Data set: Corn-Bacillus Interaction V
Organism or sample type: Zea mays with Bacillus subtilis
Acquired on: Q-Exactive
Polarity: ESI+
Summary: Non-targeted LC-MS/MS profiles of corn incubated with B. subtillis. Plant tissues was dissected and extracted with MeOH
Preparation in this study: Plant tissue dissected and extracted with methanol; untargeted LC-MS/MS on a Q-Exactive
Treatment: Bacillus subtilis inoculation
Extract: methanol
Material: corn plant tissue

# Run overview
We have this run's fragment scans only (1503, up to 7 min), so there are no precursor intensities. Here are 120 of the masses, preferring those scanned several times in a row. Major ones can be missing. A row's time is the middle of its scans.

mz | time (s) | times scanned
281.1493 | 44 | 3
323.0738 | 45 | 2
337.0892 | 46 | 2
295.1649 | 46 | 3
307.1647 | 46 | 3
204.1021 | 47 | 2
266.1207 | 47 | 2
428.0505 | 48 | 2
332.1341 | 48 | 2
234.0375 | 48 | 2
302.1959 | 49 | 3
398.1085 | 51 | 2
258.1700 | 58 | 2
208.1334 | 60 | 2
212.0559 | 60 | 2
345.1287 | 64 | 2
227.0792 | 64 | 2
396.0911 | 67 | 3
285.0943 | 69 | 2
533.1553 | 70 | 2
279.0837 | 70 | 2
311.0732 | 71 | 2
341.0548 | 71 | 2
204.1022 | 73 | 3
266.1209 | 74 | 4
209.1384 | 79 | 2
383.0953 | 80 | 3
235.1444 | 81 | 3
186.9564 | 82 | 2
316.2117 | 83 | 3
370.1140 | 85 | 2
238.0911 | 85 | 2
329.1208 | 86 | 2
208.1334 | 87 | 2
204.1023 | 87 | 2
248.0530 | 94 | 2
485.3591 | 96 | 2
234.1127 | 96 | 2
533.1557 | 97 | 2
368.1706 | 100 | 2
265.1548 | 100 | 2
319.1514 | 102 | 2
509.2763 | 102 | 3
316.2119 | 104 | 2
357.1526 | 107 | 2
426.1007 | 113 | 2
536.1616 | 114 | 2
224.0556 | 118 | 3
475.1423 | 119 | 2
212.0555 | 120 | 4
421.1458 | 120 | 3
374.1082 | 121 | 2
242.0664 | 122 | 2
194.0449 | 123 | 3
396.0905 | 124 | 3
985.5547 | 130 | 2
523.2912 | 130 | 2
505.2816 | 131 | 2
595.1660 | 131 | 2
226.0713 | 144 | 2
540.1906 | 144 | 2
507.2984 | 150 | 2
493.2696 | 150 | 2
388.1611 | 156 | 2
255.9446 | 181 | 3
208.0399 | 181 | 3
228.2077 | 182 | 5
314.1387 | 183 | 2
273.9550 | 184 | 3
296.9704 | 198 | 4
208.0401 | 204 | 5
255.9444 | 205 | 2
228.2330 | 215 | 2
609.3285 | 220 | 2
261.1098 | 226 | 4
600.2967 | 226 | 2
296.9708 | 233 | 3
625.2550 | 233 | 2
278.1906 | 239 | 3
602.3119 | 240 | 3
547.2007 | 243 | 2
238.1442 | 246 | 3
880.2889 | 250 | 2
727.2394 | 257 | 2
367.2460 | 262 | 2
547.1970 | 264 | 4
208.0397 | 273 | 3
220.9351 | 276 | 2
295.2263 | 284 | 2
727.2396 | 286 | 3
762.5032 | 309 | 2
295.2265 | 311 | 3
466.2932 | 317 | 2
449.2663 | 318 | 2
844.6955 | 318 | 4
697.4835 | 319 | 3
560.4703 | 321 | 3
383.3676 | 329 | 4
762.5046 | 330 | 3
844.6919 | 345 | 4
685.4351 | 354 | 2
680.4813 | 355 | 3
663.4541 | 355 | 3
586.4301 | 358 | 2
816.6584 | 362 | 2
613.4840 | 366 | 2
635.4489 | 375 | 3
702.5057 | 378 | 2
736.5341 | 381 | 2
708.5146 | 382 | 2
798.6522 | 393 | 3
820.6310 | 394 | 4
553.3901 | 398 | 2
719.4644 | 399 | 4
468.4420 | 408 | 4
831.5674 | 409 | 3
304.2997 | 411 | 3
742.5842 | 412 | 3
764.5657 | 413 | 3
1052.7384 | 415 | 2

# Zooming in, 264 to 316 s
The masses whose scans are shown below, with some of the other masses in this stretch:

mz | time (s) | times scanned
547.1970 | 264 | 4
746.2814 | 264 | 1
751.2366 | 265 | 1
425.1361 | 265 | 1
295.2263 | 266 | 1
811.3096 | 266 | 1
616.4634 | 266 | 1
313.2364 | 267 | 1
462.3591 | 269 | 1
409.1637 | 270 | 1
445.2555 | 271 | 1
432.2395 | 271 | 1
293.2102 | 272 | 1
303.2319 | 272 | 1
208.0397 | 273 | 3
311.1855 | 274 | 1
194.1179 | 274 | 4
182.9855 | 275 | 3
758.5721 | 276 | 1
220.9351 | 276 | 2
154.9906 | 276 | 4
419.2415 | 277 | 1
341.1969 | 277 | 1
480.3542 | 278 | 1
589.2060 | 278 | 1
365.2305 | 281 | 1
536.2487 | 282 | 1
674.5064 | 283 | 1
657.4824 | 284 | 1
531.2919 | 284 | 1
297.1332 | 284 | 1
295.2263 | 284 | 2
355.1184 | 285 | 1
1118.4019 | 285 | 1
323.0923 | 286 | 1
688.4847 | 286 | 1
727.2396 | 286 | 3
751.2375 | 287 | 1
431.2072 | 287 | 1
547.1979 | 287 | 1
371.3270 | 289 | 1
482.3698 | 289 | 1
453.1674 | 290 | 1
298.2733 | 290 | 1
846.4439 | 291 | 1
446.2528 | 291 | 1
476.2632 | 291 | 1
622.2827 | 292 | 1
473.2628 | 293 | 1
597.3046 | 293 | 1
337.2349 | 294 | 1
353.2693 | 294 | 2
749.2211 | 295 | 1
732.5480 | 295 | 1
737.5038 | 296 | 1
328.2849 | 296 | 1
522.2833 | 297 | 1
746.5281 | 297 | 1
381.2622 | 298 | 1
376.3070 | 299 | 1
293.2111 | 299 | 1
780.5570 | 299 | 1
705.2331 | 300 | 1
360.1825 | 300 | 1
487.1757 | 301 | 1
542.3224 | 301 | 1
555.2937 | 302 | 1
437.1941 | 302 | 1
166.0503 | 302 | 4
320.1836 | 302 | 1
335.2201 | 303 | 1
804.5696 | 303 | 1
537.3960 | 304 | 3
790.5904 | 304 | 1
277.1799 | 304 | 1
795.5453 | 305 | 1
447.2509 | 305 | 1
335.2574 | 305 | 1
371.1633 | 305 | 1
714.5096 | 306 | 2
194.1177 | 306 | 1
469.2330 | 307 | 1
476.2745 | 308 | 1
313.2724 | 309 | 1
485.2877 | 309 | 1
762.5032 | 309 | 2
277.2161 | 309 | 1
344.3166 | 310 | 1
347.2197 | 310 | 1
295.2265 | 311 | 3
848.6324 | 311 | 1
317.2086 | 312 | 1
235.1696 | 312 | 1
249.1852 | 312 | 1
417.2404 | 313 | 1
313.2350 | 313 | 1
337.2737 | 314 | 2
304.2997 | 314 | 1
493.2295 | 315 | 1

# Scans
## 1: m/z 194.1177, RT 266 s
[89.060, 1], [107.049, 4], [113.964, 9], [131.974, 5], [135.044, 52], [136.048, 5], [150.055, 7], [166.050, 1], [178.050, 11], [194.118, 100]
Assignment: Ion C11H16NO2+, likely [M+H]+ of C11H15NO2; structure open.
Peak assignments:
194.118: C11H16NO2+ precursor
150.055: C8H8NO2+ loss of C3H8
135.044: C8H7O2+ loss of C3H9N
107.049: C7H7O+ loss of C4H9NO

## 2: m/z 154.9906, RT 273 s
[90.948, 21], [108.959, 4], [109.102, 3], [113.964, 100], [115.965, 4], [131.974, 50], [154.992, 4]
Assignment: Reads as inorganic or metal-containing ion.

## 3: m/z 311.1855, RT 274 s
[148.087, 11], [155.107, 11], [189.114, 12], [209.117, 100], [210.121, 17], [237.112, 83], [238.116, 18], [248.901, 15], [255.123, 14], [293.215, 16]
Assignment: Best ion formula, uncertain: C17H27O5+. A better scan would help confirm this.
Peak assignments:
255.123: C13H19O5+ loss of C4H8
237.112: C13H17O4+ loss of C4H10O
209.117: C12H17O3+
155.107: C9H15O2+

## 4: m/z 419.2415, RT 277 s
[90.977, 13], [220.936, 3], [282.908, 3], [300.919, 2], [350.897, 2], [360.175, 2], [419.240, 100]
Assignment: Best ion formula, uncertain: C22H36NaO6+. This ion alone may not settle the call.

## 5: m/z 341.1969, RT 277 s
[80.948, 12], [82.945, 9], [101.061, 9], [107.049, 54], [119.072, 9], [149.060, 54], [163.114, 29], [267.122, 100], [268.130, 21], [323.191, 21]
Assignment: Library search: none. Formula candidates: C18H29O6+, score 0.60. The first would be C18H28O6 as [M+H]+. Assuming C18H29O6+: assigned product ions: 267.122 C14H19O5+, 149.060 C9H9O2+, 107.049 C7H7O+, 101.061 C5H9O2+.

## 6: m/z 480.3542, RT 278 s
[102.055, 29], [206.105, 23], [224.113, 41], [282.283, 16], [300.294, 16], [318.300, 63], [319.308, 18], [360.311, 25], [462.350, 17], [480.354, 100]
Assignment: Ion C24H50NO8+, likely [M+H]+ of C24H49NO8; structure open. A better scan would help confirm this.
Peak assignments:
480.354: C24H50NO8+ precursor
360.311: C20H42NO4+
318.300: C18H40NO3+
224.113: C8H18NO6+
102.055: C4H8NO2+

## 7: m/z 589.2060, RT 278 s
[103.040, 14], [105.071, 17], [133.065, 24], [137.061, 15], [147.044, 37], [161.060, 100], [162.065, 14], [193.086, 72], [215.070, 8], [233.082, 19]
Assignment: Best ion formula, uncertain: C31H34NaO10+.
Peak assignments:
215.070: C13H11O3+
193.086: C11H13O3+
161.060: C10H9O2+
147.044: C9H7O2+
133.065: C9H9O+
103.040: C4H7O3+

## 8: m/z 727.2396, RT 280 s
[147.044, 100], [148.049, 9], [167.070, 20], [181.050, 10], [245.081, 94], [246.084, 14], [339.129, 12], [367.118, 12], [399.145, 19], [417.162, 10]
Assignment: Ion C40H39O13+, likely [M+H]+ of C40H38O13; structure open.
Ranked candidates for C40H38O13 [M+H]+:
COc1cc(C2OC(c3cc(OC)c(O)c(OC)c3)C(COC(=O)C=Cc3ccc(O)cc3)C2COC(=O)C=Cc2ccc(O)cc2)cc(C=O)c1O (10%)
none of these (90%)
Peak assignments:
399.145: C22H23O7+
367.118: C21H19O6+
339.129: C13H23O10+
245.081: C14H13O4+
181.050: C9H9O4+
167.070: C9H11O3+
147.044: C9H7O2+

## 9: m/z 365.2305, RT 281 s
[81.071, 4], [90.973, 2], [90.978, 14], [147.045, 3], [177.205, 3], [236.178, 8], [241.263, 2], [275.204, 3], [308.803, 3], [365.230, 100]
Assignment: Best ion formula, uncertain: C19H34NaO5+. This ion alone may not settle the call.

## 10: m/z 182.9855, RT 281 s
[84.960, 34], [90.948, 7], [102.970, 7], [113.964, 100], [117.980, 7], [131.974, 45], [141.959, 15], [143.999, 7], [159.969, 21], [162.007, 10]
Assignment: Reads as inorganic or metal-containing ion.

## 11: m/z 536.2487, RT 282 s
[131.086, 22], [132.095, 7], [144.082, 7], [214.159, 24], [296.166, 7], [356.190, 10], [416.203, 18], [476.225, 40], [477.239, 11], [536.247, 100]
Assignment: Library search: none. No confident formula. By mass alone: 131.086 C10H11+.

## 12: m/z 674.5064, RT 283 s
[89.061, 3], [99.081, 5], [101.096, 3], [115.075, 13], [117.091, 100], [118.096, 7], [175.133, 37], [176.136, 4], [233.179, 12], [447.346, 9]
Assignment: [M+NH4]+ of C33H68O12, probably PPG (11), CC(O)COC(C)COC(C)COC(C)COC(C)COC(C)COC(C)COC(C)COC(C)COC(C)COC(C)CO.
Ranked candidates for C33H68O12 [M+NH4]+:
PPG (11), CC(O)COC(C)COC(C)COC(C)COC(C)COC(C)COC(C)COC(C)COC(C)COC(C)COC(C)CO (71%)
none of these (29%)
Peak assignments:
233.179: C15H23NO+•
175.133: C9H19O3+
117.091: C6H13O2+
115.075: C6H11O2+
99.081: C6H11O+

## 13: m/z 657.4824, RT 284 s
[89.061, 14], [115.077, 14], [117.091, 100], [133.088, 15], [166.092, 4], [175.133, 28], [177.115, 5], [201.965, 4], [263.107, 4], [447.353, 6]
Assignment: Appears at about the same time as scan 12, and the two masses fit one molecule, C33H68O12, as [M+NH4]+ there and [M+H]+ here. [M+H]+ of C33H68O12, probably PPG (11), CC(O)COC(C)COC(C)COC(C)COC(C)COC(C)COC(C)COC(C)COC(C)COC(C)COC(C)CO. Likely class: Organooxygen compounds. A better scan would help confirm this.
Ranked candidates for C33H68O12 [M+H]+:
PPG (11), CC(O)COC(C)COC(C)COC(C)COC(C)COC(C)COC(C)COC(C)COC(C)COC(C)COC(C)CO (74%)
none of these (26%)
Peak assignments:
175.133: C9H19O3+
117.091: C6H13O2+
89.061: C4H9O2+ from *COC(C)CO

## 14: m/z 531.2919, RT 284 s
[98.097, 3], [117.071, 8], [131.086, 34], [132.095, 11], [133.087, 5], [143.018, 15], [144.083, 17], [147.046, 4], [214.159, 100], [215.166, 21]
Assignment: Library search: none. No confident formula. By mass alone: 131.086 C10H11+, 117.071 C9H9+.

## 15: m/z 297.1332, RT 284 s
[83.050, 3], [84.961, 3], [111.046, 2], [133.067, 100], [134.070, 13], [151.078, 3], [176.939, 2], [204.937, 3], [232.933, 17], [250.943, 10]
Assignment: Ion formula C15H21O6+; adduct and structure open. A better scan would help confirm this. Much of the strong signal is not assigned to this ion.

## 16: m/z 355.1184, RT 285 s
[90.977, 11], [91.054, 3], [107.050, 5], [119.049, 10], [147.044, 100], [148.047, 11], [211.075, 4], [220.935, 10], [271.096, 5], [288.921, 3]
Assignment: Ion C20H19O6+, likely [M+H]+ of C20H18O6; structure open.
Peak assignments:
271.096: C16H15O4+ loss of C4H4O2
211.075: C14H11O2+
147.044: C9H7O2+
119.049: C8H7O+

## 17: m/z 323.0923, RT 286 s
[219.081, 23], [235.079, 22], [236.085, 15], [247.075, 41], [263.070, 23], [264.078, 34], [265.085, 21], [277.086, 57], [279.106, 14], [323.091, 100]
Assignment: Ion C19H15O5+, likely [M+H]+ of C19H14O5; structure open.
Peak assignments:
323.091: C19H15O5+ precursor
277.086: C18H13O3+ loss of CH2O2
265.085: C17H13O3+ loss of C2H2O2
264.078: C17H12O3+•
263.070: C17H11O3+ loss of C2H4O2
247.075: C17H11O2+ loss of C2H4O3
219.081: C16H11O+

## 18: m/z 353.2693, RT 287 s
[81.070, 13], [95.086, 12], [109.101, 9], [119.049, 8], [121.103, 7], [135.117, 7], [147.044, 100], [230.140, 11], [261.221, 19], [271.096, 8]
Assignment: Ion C21H37O4+, likely [M+H]+ of C21H36O4; structure open.
Peak assignments:
261.221: C18H29O+ loss of C3H8O3
147.044: C9H7O2+
135.117: C10H15+
119.049: C8H7O+
109.101: C8H13+
95.086: C7H11+
81.070: C6H9+

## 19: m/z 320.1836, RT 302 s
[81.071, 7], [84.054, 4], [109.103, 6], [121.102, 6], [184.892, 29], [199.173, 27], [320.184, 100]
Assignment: Best ion formula, uncertain: C16H27NNaO4+. A better scan would help confirm this.

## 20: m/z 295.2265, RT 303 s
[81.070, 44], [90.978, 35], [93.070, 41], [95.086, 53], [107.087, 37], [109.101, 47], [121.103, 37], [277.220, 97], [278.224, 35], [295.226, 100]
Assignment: Ion formula C18H31O3+; adduct and structure open. A better scan would help confirm this.

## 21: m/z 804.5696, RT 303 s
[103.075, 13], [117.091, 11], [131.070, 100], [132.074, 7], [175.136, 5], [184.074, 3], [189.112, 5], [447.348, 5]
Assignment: Ion C39H82NO15+, likely [M+NH4]+ of C39H78O15; structure open.
Ranked candidates for C39H78O15 [M+NH4]+:
CC(O)COC(C)COC(C)COC(C)COC(C)COC(C)COC(C)COC(C)COC(C)COC(C)COC(C)COC(C)COC(C)C(=O)O (in silico) (7%)
CC(O)COC(C)COC(C)COC(C)COC(C)COC(C)COC(C)COC(C)COC(C)COC(C)COC(C)COC(C)COCCC(=O)O (6%)
none of these (87%)
Peak assignments:
189.112: C9H17O4+
131.070: C6H11O3+
117.091: C6H13O2+
103.075: C5H11O2+

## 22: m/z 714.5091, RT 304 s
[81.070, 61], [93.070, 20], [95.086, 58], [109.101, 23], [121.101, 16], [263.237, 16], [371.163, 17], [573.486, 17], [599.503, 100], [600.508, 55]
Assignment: Best ion formula, uncertain: C39H73NO8P+.
Peak assignments:
573.486: C37H65O4+
263.237: C18H31O+
121.101: C9H13+
109.101: C8H13+
95.086: C7H11+
93.070: C7H9+
81.070: C6H9+

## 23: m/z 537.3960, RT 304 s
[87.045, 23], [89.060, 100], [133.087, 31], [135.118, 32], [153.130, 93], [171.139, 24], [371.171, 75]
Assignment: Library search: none. No confident formula. By mass alone: 89.060 C4H9O2+, 87.045 C4H7O2+.

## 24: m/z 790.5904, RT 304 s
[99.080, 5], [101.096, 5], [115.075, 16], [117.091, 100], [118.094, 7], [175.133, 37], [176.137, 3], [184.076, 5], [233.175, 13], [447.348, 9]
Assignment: [M+NH4]+ of C39H80O14, probably CC(O)COC(C)COC(C)COC(C)COC(C)COC(C)COC(C)COC(C)COC(C)COC(C)COC(C)COC(C)COC(C)CO.
Ranked candidates for C39H80O14 [M+NH4]+:
CC(O)COC(C)COC(C)COC(C)COC(C)COC(C)COC(C)COC(C)COC(C)COC(C)COC(C)COC(C)COC(C)CO (76%)
none of these (24%)
Peak assignments:
233.175: C12H25O4+
184.076: C12H10NO+
175.133: C9H19O3+
117.091: C6H13O2+
115.075: C6H11O2+
101.096: C6H13O+
99.080: C6H11O+

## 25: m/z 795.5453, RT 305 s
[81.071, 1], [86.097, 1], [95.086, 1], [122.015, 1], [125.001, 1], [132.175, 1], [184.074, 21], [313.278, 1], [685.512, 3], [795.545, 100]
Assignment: Elutes with scan 24, and the two masses fit one molecule, C39H80O14, as [M+NH4]+ there and [M+Na]+ here. Going by this scan only: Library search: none. No confident formula. By mass alone: 86.097 C5H12N+, 81.071 C6H9+.

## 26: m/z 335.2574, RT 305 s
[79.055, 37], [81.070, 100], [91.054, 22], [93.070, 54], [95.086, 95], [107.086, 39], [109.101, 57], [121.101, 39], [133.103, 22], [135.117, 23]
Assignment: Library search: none. Formula candidates: C21H35O3+, score 0.31. By mass alone: 135.117 C10H15+, 121.101 C9H13+, 109.101 C8H13+, 107.086 C8H11+, 95.086 C7H11+, 93.070 C7H9+, 91.054 C7H7+, 81.070 C6H9+, 79.055 C6H7+.

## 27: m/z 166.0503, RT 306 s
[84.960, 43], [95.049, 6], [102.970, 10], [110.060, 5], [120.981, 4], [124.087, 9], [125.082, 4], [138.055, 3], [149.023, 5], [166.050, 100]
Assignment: Best ion formula, uncertain: C8H8NO3+. A better scan would help confirm this.

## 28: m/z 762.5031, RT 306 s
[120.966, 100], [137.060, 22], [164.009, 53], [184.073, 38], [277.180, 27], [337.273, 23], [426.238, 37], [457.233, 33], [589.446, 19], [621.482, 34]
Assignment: Ion formula C41H74NNaO8P+; adduct and structure open. This ion alone may not settle the call.
Peak assignments:
457.233: C21H39NaO7P+
426.238: C20H38NNaO5P+
277.180: C17H25O3+
164.009: C2H8NNaO4P+
137.060: C8H9O2+

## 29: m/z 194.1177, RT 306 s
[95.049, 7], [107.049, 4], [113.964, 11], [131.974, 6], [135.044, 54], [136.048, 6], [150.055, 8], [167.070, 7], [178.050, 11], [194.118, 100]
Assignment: Ion C11H16NO2+, likely [M+H]+ of C11H15NO2; structure open.
Peak assignments:
194.118: C11H16NO2+ precursor
150.055: C8H8NO2+ loss of C3H8
135.044: C8H7O2+ loss of C3H9N
107.049: C7H7O+ loss of C4H9NO
95.049: C6H7O+ loss of C5H9NO

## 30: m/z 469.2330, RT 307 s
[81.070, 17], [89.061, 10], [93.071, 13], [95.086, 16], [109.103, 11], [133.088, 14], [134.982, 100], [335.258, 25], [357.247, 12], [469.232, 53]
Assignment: Ion C22H39NaO7P+, likely [M+Na]+ of C22H39O7P; structure open. Likely class: Glycerophospholipids. A better scan would help confirm this.
Ranked candidates for C22H39O7P [M+Na]+:
CCC=CCC=CCC=CCCCCCCCC(=O)OCC(O)COP(=O)(O)OC (in silico) (13%)
none of these (87%)
Peak assignments:
469.232: C22H39NaO7P+ precursor
335.258: C21H35O3+
134.982: CH5NaO4P+
95.086: C7H11+
93.071: C7H9+
89.061: C4H9O2+
81.070: C6H9+

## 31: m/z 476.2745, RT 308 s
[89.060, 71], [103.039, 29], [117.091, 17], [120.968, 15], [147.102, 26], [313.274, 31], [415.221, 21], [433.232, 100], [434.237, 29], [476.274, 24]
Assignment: Likely the lipid LPE 16:0 (C21H44NO7P, [M+Na]+).
Peak assignments:
476.274: C21H44NNaO7P+ precursor
433.232: C19H39NaO7P+ loss of C2H5N
415.221: C19H37NaO6P+ loss of C2H7NO
313.274: C19H37O3+
147.102: C7H15O3+
117.091: C6H13O2+
103.039: C4H7O3+
89.060: C4H9O2+

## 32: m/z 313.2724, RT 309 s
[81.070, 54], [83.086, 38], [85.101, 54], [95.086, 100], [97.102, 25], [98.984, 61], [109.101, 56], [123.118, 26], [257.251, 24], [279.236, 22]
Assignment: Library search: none. No confident formula. By mass alone: 109.101 C8H13+, 95.086 C7H11+, 85.101 C6H13+, 83.086 C6H11+, 81.070 C6H9+.

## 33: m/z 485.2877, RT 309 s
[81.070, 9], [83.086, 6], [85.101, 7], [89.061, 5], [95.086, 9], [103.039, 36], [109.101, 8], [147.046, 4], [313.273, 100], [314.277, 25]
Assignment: A weak lead: LPG 16:0, C22H45O9P, [M+H]+.
Peak assignments:
313.273: C19H37O3+
109.101: C8H13+
103.039: C4H7O3+
95.086: C7H11+
89.061: C4H9O2+
85.101: C6H13+
83.086: C6H11+
81.070: C6H9+

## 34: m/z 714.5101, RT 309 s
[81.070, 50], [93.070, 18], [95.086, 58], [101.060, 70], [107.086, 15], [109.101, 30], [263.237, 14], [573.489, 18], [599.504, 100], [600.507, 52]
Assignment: Best ion formula, uncertain: C39H73NO8P+.
Peak assignments:
573.489: C37H65O4+
263.237: C18H31O+
109.101: C8H13+
107.086: C8H11+
101.060: C5H9O2+
95.086: C7H11+
93.070: C7H9+
81.070: C6H9+

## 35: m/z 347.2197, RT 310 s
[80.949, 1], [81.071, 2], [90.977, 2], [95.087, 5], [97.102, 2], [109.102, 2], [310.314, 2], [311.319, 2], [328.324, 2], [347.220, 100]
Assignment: Ion formula C19H32NaO4+; adduct and structure open. A better scan would help confirm this.

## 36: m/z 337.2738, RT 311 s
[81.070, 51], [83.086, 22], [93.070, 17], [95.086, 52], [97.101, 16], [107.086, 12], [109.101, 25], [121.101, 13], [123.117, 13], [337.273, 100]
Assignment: A weak lead: MG 18:2, C21H38O4, [M+H-H2O]+.
Peak assignments:
337.273: C21H37O3+ precursor
123.117: C9H15+
121.101: C9H13+
109.101: C8H13+
107.086: C8H11+
97.101: C7H13+
95.086: C7H11+
93.070: C7H9+
83.086: C6H11+
81.070: C6H9+

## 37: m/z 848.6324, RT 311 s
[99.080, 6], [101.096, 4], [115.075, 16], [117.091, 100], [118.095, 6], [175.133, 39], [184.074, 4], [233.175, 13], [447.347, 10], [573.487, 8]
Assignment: [M+NH4]+ of C42H86O15, probably CC(O)COC(C)COC(C)COC(C)COC(C)COC(C)COC(C)COC(C)COC(C)COC(C)COC(C)COC(C)COC(C)COC(C)CO. Likely class: Organooxygen compounds.
Ranked candidates for C42H86O15 [M+NH4]+:
CC(O)COC(C)COC(C)COC(C)COC(C)COC(C)COC(C)COC(C)COC(C)COC(C)COC(C)COC(C)COC(C)COC(C)CO (77%)
none of these (23%)
Peak assignments:
447.347: C28H47O4+
233.175: C12H25O4+
175.133: C9H19O3+
117.091: C6H13O2+
115.075: C6H11O2+
101.096: C6H13O+
99.080: C6H11O+

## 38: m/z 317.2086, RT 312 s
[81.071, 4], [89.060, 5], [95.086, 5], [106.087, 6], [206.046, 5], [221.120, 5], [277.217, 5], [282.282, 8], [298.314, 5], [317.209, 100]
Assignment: Best ion formula, uncertain: C18H30NaO3+. A better scan would help confirm this.

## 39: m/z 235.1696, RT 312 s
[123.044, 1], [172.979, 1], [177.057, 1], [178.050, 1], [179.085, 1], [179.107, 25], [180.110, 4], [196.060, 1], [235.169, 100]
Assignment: Ion C15H23O2+, likely [M+H]+ of C15H22O2; structure open. A better scan would help confirm this.
Peak assignments:
235.169: C15H23O2+ precursor
179.107: C11H15O2+ loss of C4H8
123.044: C7H7O2+

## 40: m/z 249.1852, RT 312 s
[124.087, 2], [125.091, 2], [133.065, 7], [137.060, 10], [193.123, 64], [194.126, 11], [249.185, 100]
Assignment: [M+H]+ of C16H24O2, probably 3',5'-Bis(tert-butyl)-4'-hydroxyacetophenone, CC(=O)c1cc(C(C)(C)C)c(O)c(C(C)(C)C)c1.
Ranked candidates for C16H24O2 [M+H]+:
3',5'-Bis(tert-butyl)-4'-hydroxyacetophenone, CC(=O)c1cc(C(C)(C)C)c(O)c(C(C)(C)C)c1 (86%)
1-(3,5-dibutyl-4-hydroxyphenyl)ethanone, CCCCc1cc(C(C)=O)cc(CCCC)c1O (4%)
none of these (10%)
Peak assignments:
249.185: C16H25O2+ precursor
193.123: C12H17O2+ from *c1cc(C(C)=O)cc(C(C)(C)C)c1O
137.060: C8H9O2+
133.065: C9H9O+

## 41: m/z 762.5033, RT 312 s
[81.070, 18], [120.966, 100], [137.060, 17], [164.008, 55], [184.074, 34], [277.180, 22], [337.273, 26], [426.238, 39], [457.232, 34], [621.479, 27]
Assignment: Ion formula C41H74NNaO8P+; adduct and structure open. This ion alone may not settle the call.
Peak assignments:
457.232: C21H39NaO7P+
426.238: C20H38NNaO5P+
337.273: C21H37O3+
277.180: C17H25O3+
164.008: C2H8NNaO4P+
137.060: C8H9O2+
81.070: C6H9+

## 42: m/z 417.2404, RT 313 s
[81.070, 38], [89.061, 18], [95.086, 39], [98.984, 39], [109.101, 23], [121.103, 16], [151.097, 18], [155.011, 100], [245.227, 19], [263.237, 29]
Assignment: Best ion formula, uncertain: C21H38O6P+.
Ranked candidates for C21H37O6P [M+H]+:
CPA(18:2(9Z,12Z)/0:0), CCCCCC=CCC=CCCCCCCCC(=O)OCC1COP(=O)(O)O1 (43%)
none of these (57%)
Peak assignments:
263.237: C18H31O+
245.227: C18H29+
155.011: C3H8O5P+
109.101: C8H13+
98.984: H4O4P+
95.086: C7H11+
81.070: C6H9+

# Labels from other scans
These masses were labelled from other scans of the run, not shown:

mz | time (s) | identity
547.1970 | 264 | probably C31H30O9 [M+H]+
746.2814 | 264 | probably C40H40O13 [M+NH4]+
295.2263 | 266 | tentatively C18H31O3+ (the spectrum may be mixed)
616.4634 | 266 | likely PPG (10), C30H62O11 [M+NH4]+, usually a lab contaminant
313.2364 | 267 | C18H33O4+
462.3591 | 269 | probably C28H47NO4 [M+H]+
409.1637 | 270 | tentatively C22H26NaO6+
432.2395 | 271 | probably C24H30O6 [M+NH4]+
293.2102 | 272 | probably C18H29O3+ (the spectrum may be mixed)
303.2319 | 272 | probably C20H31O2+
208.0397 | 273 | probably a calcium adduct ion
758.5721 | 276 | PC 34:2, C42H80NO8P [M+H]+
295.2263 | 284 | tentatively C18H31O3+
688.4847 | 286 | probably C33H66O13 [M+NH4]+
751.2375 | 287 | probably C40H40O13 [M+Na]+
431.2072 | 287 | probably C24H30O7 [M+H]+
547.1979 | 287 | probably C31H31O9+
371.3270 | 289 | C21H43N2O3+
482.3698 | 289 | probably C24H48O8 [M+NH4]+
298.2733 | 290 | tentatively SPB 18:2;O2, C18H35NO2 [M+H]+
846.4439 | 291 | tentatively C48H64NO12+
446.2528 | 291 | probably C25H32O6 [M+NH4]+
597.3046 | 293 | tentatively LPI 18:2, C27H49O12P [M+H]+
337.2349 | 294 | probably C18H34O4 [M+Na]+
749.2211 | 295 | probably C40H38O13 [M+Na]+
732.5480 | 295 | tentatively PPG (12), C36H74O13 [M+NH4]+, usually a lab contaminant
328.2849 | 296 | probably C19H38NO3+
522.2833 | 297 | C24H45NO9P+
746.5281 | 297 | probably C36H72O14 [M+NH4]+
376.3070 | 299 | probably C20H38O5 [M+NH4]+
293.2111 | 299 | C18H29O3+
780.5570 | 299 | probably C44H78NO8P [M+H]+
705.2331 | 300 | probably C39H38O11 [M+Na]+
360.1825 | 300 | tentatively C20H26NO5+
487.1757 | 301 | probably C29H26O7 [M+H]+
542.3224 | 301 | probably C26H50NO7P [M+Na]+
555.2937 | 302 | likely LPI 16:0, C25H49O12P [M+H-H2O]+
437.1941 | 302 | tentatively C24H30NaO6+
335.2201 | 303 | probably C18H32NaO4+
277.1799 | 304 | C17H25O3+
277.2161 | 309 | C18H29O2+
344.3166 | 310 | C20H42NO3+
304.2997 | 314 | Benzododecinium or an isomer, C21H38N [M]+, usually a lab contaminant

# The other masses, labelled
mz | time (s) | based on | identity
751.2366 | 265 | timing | probably [M+Na]+ of the molecule that gives 746.2814 (C40H40O13)
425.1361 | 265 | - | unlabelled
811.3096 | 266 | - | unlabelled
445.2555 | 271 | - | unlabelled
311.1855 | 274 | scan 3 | tentatively C17H27O5+
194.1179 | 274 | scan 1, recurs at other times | probably C11H15NO2 [M+H]+ (perhaps background, or a peak's tail)
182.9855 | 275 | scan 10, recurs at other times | probably an inorganic or metal-containing ion (perhaps background, or a peak's tail)
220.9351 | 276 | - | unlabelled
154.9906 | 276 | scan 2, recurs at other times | probably an inorganic or metal-containing ion (perhaps background, or a peak's tail)
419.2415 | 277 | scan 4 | tentatively C22H36NaO6+
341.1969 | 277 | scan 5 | unlabelled
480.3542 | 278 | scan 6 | probably C24H49NO8 [M+H]+
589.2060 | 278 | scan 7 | tentatively C31H34NaO10+
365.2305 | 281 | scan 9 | tentatively C19H34NaO5+
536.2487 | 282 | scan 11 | unlabelled
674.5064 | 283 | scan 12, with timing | probably [M+NH4]+ of the molecule that gives 657.4824 (likely PPG (11)), usually a lab contaminant
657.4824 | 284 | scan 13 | likely PPG (11), C33H68O12 [M+H]+, usually a lab contaminant
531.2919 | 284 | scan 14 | unlabelled
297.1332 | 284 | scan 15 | probably C15H21O6+ (the spectrum may be mixed)
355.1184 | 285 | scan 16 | probably C20H18O6 [M+H]+
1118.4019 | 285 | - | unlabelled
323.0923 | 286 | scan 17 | probably C19H14O5 [M+H]+
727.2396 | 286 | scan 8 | probably C40H38O13 [M+H]+
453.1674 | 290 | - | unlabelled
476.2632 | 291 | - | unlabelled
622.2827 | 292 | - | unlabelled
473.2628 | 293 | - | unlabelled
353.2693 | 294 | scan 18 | probably C21H36O4 [M+H]+
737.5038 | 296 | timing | probably [M+Na]+ of the molecule that gives 732.5480 (tentatively PPG (12)), usually a lab contaminant
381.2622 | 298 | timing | probably [M+Na]+ of the molecule that gives 376.3070 (C20H38O5)
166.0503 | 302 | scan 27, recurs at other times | tentatively C8H8NO3+ (perhaps background, or a peak's tail)
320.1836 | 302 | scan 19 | tentatively C16H27NNaO4+
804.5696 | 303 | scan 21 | probably C39H78O15 [M+NH4]+
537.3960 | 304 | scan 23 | unlabelled
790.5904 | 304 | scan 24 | likely CC(O)COC(C)COC(C)COC(C)COC(C)COC(C)COC(C)COC(C)COC(C)COC(C)COC(C)COC(C)COC(C)CO, C39H80O14 [M+NH4]+, usually a lab contaminant
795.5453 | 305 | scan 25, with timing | probably [M+Na]+ of the molecule that gives 790.5904 (C39H80O14), usually a lab contaminant
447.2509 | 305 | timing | probably [M+H]+ of the molecule that gives 469.2330 (C22H39O7P)
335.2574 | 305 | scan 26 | unlabelled
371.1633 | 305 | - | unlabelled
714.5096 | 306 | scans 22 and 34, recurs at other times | tentatively C39H73NO8P+ (perhaps background, or a peak's tail)
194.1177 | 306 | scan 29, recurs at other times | probably C11H15NO2 [M+H]+ (perhaps background, or a peak's tail)
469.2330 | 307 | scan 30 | probably C22H39O7P [M+Na]+
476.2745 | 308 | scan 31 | likely LPE 16:0, C21H44NO7P [M+Na]+
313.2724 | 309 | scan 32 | unlabelled
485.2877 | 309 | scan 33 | tentatively LPG 16:0, C22H45O9P [M+H]+
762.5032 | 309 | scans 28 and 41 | probably C41H74NNaO8P+
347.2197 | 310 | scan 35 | probably C19H32NaO4+
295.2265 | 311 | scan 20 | probably C18H31O3+
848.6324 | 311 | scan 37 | likely CC(O)COC(C)COC(C)COC(C)COC(C)COC(C)COC(C)COC(C)COC(C)COC(C)COC(C)COC(C)COC(C)COC(C)CO, C42H86O15 [M+NH4]+, usually a lab contaminant
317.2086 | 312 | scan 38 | tentatively C18H30NaO3+
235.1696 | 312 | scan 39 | probably C15H22O2 [M+H]+
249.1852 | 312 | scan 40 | likely 3',5'-Bis(tert-butyl)-4'-hydroxyacetophenone, C16H24O2 [M+H]+, usually a lab contaminant
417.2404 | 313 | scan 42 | tentatively C21H38O6P+
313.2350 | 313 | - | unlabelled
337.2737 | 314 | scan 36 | tentatively MG 18:2, C21H38O4 [M+H-H2O]+
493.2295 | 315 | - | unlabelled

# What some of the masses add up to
- At 264 s, 2 masses probably come from one molecule, C40H40O13: 746.2814 [M+NH4]+ and 751.2366 [M+Na]+.
- At 284 s, 2 masses probably come from one molecule, likely PPG (11) (C33H68O12), usually a lab contaminant: 657.4824 [M+H]+ and 674.5064 [M+NH4]+.
- At 295 s, 2 masses probably come from one molecule, tentatively PPG (12) (C36H74O13), usually a lab contaminant: 732.5480 [M+NH4]+ and 737.5038 [M+Na]+.
- At 299 s, 2 masses probably come from one molecule, C20H38O5: 376.3070 [M+NH4]+ and 381.2622 [M+Na]+.
- At 304 s, 2 masses probably come from one molecule, likely CC(O)COC(C)COC(C)COC(C)COC(C)COC(C)COC(C)COC(C)COC(C)COC(C)COC(C)COC(C)COC(C)CO (C39H80O14), usually a lab contaminant: 790.5904 [M+NH4]+ and 795.5453 [M+Na]+.
- At 307 s, 2 masses probably come from one molecule, C22H39O7P: 469.2330 [M+Na]+ and 447.2509 [M+H]+.